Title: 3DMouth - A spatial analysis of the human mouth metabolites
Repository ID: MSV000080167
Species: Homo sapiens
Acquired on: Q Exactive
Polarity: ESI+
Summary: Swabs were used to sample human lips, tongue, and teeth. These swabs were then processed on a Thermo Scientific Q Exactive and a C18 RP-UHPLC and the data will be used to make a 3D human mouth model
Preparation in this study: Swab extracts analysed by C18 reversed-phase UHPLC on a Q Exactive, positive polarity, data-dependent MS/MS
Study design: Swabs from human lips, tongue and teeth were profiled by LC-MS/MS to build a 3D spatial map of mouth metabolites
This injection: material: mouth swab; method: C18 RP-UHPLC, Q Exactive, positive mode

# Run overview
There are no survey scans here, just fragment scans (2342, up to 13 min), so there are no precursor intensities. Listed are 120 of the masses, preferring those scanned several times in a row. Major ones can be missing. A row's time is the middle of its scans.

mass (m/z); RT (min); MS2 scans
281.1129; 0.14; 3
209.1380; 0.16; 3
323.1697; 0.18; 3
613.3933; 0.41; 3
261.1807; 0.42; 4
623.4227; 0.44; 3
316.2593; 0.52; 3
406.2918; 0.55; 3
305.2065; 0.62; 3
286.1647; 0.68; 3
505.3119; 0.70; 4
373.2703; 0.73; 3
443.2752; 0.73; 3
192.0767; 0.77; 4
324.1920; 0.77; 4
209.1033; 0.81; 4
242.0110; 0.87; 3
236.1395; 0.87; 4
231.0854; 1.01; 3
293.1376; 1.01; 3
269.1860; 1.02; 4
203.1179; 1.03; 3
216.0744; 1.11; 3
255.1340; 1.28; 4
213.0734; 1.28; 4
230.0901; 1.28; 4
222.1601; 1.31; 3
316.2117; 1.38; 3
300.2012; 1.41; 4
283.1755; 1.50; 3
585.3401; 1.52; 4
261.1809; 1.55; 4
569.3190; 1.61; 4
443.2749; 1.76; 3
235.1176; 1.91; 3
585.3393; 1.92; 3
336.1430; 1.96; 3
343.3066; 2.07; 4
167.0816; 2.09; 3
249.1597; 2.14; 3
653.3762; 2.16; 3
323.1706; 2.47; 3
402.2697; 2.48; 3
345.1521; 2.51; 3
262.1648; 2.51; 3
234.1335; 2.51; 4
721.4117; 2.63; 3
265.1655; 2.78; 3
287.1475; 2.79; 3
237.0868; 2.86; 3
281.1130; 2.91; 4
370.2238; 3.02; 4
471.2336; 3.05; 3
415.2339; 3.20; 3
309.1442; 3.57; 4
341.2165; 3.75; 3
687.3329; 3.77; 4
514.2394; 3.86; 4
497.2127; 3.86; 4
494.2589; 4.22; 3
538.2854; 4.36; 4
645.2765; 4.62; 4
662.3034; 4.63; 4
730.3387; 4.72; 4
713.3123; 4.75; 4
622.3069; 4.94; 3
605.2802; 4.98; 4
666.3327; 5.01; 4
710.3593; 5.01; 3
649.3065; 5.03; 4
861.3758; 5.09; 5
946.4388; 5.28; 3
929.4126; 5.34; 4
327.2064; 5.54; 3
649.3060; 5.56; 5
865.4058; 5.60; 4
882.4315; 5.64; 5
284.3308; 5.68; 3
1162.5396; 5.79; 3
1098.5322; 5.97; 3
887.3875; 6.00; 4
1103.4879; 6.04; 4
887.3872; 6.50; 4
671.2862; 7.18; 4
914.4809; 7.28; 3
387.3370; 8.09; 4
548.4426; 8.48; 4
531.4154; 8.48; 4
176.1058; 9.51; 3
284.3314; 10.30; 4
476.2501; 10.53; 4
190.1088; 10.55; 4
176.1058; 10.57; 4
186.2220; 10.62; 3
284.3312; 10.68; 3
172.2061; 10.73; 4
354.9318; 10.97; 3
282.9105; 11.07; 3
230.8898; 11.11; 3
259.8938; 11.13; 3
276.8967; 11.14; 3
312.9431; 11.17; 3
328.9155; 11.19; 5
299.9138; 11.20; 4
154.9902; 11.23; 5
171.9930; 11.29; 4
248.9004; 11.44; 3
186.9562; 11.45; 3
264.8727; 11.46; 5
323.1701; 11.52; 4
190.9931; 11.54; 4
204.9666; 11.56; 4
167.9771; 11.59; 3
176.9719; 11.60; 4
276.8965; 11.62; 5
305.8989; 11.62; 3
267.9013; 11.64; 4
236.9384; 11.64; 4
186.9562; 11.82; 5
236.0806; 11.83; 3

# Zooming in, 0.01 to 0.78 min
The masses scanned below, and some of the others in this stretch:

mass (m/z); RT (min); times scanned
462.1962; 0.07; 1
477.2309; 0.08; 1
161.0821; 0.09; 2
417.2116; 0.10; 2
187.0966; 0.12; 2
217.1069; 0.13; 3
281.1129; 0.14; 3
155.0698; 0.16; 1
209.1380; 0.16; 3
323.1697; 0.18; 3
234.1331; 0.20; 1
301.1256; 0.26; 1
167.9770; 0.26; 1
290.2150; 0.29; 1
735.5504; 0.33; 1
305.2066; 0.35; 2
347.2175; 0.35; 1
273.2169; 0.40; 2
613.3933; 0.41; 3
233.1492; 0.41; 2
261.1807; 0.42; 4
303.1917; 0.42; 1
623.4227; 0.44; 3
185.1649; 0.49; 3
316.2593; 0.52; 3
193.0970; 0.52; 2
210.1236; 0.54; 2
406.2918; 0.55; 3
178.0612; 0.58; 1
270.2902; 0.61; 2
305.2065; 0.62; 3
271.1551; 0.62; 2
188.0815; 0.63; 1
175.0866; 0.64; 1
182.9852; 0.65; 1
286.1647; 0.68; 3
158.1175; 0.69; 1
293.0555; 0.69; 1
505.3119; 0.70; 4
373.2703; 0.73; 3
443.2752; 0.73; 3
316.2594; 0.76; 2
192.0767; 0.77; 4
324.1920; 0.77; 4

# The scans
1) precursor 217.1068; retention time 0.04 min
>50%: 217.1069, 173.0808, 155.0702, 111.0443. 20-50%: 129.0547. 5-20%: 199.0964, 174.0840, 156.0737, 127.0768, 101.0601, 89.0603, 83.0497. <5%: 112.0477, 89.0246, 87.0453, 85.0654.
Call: The ion is C10H17O5+. May be an in-source fragment.
Peak assignments: 83.0497 C5H7O+; 85.0654 C5H9O+; 87.0453 C4H7O2+; 89.0603 C4H9O2+; 101.0601 C5H9O2+; 111.0443 C6H7O2+; 127.0768 C7H11O2+ loss of C3H6O3; 129.0547 C6H9O3+ loss of C4H8O2; 173.0808 C8H13O4+ loss of C2H4O; 199.0964 C10H15O4+ loss of H2O; 217.1069 precursor

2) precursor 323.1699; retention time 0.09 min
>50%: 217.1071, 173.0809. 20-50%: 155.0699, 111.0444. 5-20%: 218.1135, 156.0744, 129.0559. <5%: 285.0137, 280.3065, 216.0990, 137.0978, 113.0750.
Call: The ion is C14H27O8+. Class: Fatty Acyls.
Peak assignments: 111.0444 C6H7O2+; 129.0559 C6H9O3+; 173.0809 C8H13O4+; 217.1071 C10H17O5+

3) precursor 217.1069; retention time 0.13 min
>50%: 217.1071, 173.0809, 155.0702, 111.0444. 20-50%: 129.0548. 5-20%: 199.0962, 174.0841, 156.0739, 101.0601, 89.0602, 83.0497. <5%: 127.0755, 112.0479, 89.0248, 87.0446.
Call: The ion is C10H17O5+. May be an in-source fragment.
Peak assignments: 83.0497 C5H7O+; 87.0446 C4H7O2+; 89.0602 C4H9O2+; 101.0601 C5H9O2+; 111.0444 C6H7O2+; 129.0548 C6H9O3+ loss of C4H8O2; 173.0809 C8H13O4+ loss of C2H4O; 199.0962 C10H15O4+ loss of H2O; 217.1071 precursor

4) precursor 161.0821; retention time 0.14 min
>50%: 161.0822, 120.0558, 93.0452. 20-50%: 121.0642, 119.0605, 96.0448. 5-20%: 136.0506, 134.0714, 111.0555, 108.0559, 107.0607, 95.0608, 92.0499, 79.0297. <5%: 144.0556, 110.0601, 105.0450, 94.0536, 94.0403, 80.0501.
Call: The ion is C8H9N4+.
Peak assignments: 79.0297 C4H3N2+ loss of C4H6N2; 92.0499 C6H6N+ loss of C2H3N3; 93.0452 C5H5N2+ loss of C3H4N2; 94.0403 C4H4N3+ loss of C4H5N; 95.0608 C5H7N2+ loss of C3H2N2; 107.0607 C6H7N2+ loss of C2H2N2; 108.0559 C5H6N3+ loss of C3H3N; 119.0605 C7H7N2+ loss of CH2N2; 120.0558 C6H6N3+ loss of C2H3N; 134.0714 C7H8N3+ loss of HCN; 161.0822 precursor

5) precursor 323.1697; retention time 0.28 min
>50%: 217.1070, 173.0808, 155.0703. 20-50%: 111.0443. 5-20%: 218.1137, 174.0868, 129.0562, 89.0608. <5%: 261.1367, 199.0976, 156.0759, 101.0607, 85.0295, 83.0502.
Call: The ion is C14H27O8+. Class: Fatty Acyls.
Peak assignments: 85.0295 C4H5O2+; 89.0608 C4H9O2+; 111.0443 C6H7O2+; 129.0562 C6H9O3+; 173.0808 C8H13O4+; 217.1070 C10H17O5+; 261.1367 C12H21O6+ loss of C2H6O2

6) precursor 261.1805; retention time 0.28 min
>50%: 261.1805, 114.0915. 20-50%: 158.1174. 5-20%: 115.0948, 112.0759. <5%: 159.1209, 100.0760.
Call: C12H25N2O4+; most likely C12H24N2O4 as [M+H]+. No structure assigned.
Peak assignments: 100.0760 C5H10NO+; 112.0759 C6H10NO+; 114.0915 C6H12NO+; 158.1174 C8H16NO2+; 261.1805 precursor
Candidates for C12H24N2O4 [M+H]+, with the chance of each: 12% [O-][N+]1(CCOCCN2CCOCC2)CCOCC1 (in silico); 88% something else

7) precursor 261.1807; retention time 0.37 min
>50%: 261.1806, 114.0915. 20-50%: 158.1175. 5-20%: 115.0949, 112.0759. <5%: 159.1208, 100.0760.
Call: C12H25N2O4+; most likely C12H24N2O4 as [M+H]+. No structure assigned.
Peak assignments: 100.0760 C5H10NO+; 112.0759 C6H10NO+; 114.0915 C6H12NO+; 158.1175 C8H16NO2+; 261.1806 precursor
Candidates for C12H24N2O4 [M+H]+, with the chance of each: 12% [O-][N+]1(CCOCCN2CCOCC2)CCOCC1 (in silico); 88% something else

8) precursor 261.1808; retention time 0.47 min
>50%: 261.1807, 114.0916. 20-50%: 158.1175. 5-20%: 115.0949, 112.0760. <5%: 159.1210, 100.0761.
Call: C12H25N2O4+; most likely C12H24N2O4 as [M+H]+. No structure assigned.
Peak assignments: 100.0761 C5H10NO+; 112.0760 C6H10NO+; 114.0916 C6H12NO+; 158.1175 C8H16NO2+; 261.1807 precursor
Candidates for C12H24N2O4 [M+H]+, with the chance of each: 12% [O-][N+]1(CCOCCN2CCOCC2)CCOCC1 (in silico); 88% something else

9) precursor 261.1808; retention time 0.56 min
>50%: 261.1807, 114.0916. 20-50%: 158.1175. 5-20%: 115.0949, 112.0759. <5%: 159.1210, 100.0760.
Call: C12H25N2O4+; most likely C12H24N2O4 as [M+H]+. No structure assigned.
Peak assignments: 100.0760 C5H10NO+; 112.0759 C6H10NO+; 114.0916 C6H12NO+; 158.1175 C8H16NO2+; 261.1807 precursor
Candidates for C12H24N2O4 [M+H]+, with the chance of each: 12% [O-][N+]1(CCOCCN2CCOCC2)CCOCC1 (in silico); 88% something else

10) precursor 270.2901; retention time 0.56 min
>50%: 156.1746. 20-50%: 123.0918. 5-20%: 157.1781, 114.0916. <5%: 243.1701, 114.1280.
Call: Best ion formula, uncertain: C16H36N3+.
Peak assignments: 156.1746 C10H22N+

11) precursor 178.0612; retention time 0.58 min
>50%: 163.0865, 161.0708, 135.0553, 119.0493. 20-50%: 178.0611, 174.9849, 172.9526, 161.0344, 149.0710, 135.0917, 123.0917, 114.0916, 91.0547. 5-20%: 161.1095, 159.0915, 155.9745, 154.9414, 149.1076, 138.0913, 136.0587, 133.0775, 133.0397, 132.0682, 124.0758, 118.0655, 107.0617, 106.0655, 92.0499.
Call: C8H8N3O2+; most likely C8H7N3O2 as [M+H]+. No structure assigned.

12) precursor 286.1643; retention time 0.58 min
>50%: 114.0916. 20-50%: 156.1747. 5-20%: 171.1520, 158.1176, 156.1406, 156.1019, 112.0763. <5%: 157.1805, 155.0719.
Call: Ranked ion formulas (unconfirmed): C14H24NO5+ 0.64. If C14H24NO5+: assigned product ions: 158.1176 C8H16NO2+, 156.1747 C10H22N+, 156.1406 C9H18NO+, 156.1019 C8H14NO2+, 114.0916 C6H12NO+, 112.0763 C6H10NO+.

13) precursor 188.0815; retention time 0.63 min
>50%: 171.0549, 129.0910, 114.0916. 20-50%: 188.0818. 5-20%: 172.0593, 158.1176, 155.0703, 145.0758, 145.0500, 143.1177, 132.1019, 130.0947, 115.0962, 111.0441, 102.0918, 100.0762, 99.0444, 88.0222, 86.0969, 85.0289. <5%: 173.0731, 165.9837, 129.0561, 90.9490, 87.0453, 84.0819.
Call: Best ion formula, uncertain: C10H10N3O+. A better scan would help confirm this. Some main peaks are unassigned, so the spectrum may be mixed.

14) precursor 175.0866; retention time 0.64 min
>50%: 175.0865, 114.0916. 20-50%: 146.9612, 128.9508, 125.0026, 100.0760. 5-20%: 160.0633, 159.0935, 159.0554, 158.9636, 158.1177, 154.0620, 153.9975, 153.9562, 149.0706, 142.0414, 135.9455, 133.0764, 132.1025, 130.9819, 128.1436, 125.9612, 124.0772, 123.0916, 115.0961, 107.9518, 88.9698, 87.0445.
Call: Losses from the precursor: C2H2O to 133.0764.

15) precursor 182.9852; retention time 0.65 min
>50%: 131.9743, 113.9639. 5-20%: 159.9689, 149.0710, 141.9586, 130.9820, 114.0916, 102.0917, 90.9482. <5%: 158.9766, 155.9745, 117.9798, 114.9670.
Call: Reads as inorganic or metal-containing ion.

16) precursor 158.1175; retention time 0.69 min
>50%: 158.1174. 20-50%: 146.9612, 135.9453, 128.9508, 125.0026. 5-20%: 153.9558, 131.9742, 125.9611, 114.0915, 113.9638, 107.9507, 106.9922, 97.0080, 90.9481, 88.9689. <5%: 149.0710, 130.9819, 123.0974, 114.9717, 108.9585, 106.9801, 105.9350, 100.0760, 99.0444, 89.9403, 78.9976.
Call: The ion is C8H16NO2+. A better scan would help confirm this. Some main peaks are unassigned, so the spectrum may be mixed.

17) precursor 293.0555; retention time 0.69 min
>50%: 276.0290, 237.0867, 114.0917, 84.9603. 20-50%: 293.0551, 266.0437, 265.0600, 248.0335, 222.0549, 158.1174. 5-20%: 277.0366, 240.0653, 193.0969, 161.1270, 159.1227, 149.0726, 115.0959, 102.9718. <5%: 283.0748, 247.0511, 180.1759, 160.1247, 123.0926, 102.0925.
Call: Reads as iron adduct ion (FeC10H18N2O3Na+). A better scan would help confirm this.

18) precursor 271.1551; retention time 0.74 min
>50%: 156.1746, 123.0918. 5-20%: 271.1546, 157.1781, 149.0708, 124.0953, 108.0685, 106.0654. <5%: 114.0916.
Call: C15H19N4O+; most likely C15H18N4O as [M+H]+. No structure assigned.
Peak assignments: 106.0654 C7H8N+; 123.0918 C7H11N2+; 149.0708 C8H9N2O+; 271.1546 precursor
Candidates for C15H18N4O [M+H]+, with the chance of each: 45% 1,3-bis(5-amino-2-methylphenyl)urea, Cc1ccc(N)cc1NC(=O)Nc1cc(N)ccc1C; 5% 1,3-bis(3-amino-4-methylphenyl)urea, Cc1ccc(NC(=O)Nc2ccc(C)c(N)c2)cc1N; 3% 1,3-bis(3-amino-2-methylphenyl)urea, Cc1c(N)cccc1NC(=O)Nc1cccc(N)c1C; 47% something else

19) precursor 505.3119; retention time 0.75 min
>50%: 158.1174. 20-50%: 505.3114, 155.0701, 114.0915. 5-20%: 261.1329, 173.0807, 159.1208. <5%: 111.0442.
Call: Best ion formula, uncertain: C24H45N2O9+.
Peak assignments: 114.0915 C6H12NO+; 158.1174 C8H16NO2+; 173.0807 C8H13O4+; 261.1329 C12H21O6+; 505.3114 precursor

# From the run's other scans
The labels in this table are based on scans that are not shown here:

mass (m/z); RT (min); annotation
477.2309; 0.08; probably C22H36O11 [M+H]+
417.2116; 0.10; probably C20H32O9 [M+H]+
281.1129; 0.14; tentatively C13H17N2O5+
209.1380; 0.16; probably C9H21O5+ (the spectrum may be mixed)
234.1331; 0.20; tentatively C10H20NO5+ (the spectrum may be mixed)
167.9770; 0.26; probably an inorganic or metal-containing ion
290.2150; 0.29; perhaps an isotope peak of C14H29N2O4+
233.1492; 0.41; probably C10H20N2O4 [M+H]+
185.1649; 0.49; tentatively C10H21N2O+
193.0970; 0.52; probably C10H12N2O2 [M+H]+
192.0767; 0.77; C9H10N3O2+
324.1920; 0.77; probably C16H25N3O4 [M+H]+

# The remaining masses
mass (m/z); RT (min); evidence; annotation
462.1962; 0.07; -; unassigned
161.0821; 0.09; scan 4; C8H9N4+
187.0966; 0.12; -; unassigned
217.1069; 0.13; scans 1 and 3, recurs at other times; C10H17O5+ (perhaps background, or a peak's tail)
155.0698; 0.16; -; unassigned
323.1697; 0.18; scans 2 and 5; C14H27O8+
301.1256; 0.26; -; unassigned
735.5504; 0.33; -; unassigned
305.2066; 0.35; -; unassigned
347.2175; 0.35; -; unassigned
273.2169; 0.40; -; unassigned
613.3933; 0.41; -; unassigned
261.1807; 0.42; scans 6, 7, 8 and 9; probably C12H24N2O4 [M+H]+
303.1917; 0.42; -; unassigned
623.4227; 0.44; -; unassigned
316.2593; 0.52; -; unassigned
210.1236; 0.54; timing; probably [M+NH4]+ of the molecule that gives 193.0970 (C10H12N2O2)
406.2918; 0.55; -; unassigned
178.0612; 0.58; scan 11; probably C8H7N3O2 [M+H]+
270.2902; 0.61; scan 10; tentatively C16H36N3+
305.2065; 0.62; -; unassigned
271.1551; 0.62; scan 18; probably C15H18N4O [M+H]+
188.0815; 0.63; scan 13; tentatively C10H10N3O+ (the spectrum may be mixed)
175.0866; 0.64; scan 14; unassigned
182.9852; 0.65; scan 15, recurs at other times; probably an inorganic or metal-containing ion (perhaps background, or a peak's tail)
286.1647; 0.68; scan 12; unassigned
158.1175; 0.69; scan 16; probably C8H16NO2+ (the spectrum may be mixed)
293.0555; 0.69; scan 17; probably an iron adduct ion
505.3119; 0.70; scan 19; tentatively C24H45N2O9+
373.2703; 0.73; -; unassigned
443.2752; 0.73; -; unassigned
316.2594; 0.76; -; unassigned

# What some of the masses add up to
- At 0.52 min, 2 masses probably come from one molecule, C10H12N2O2: 193.0970 [M+H]+ and 210.1236 [M+NH4]+.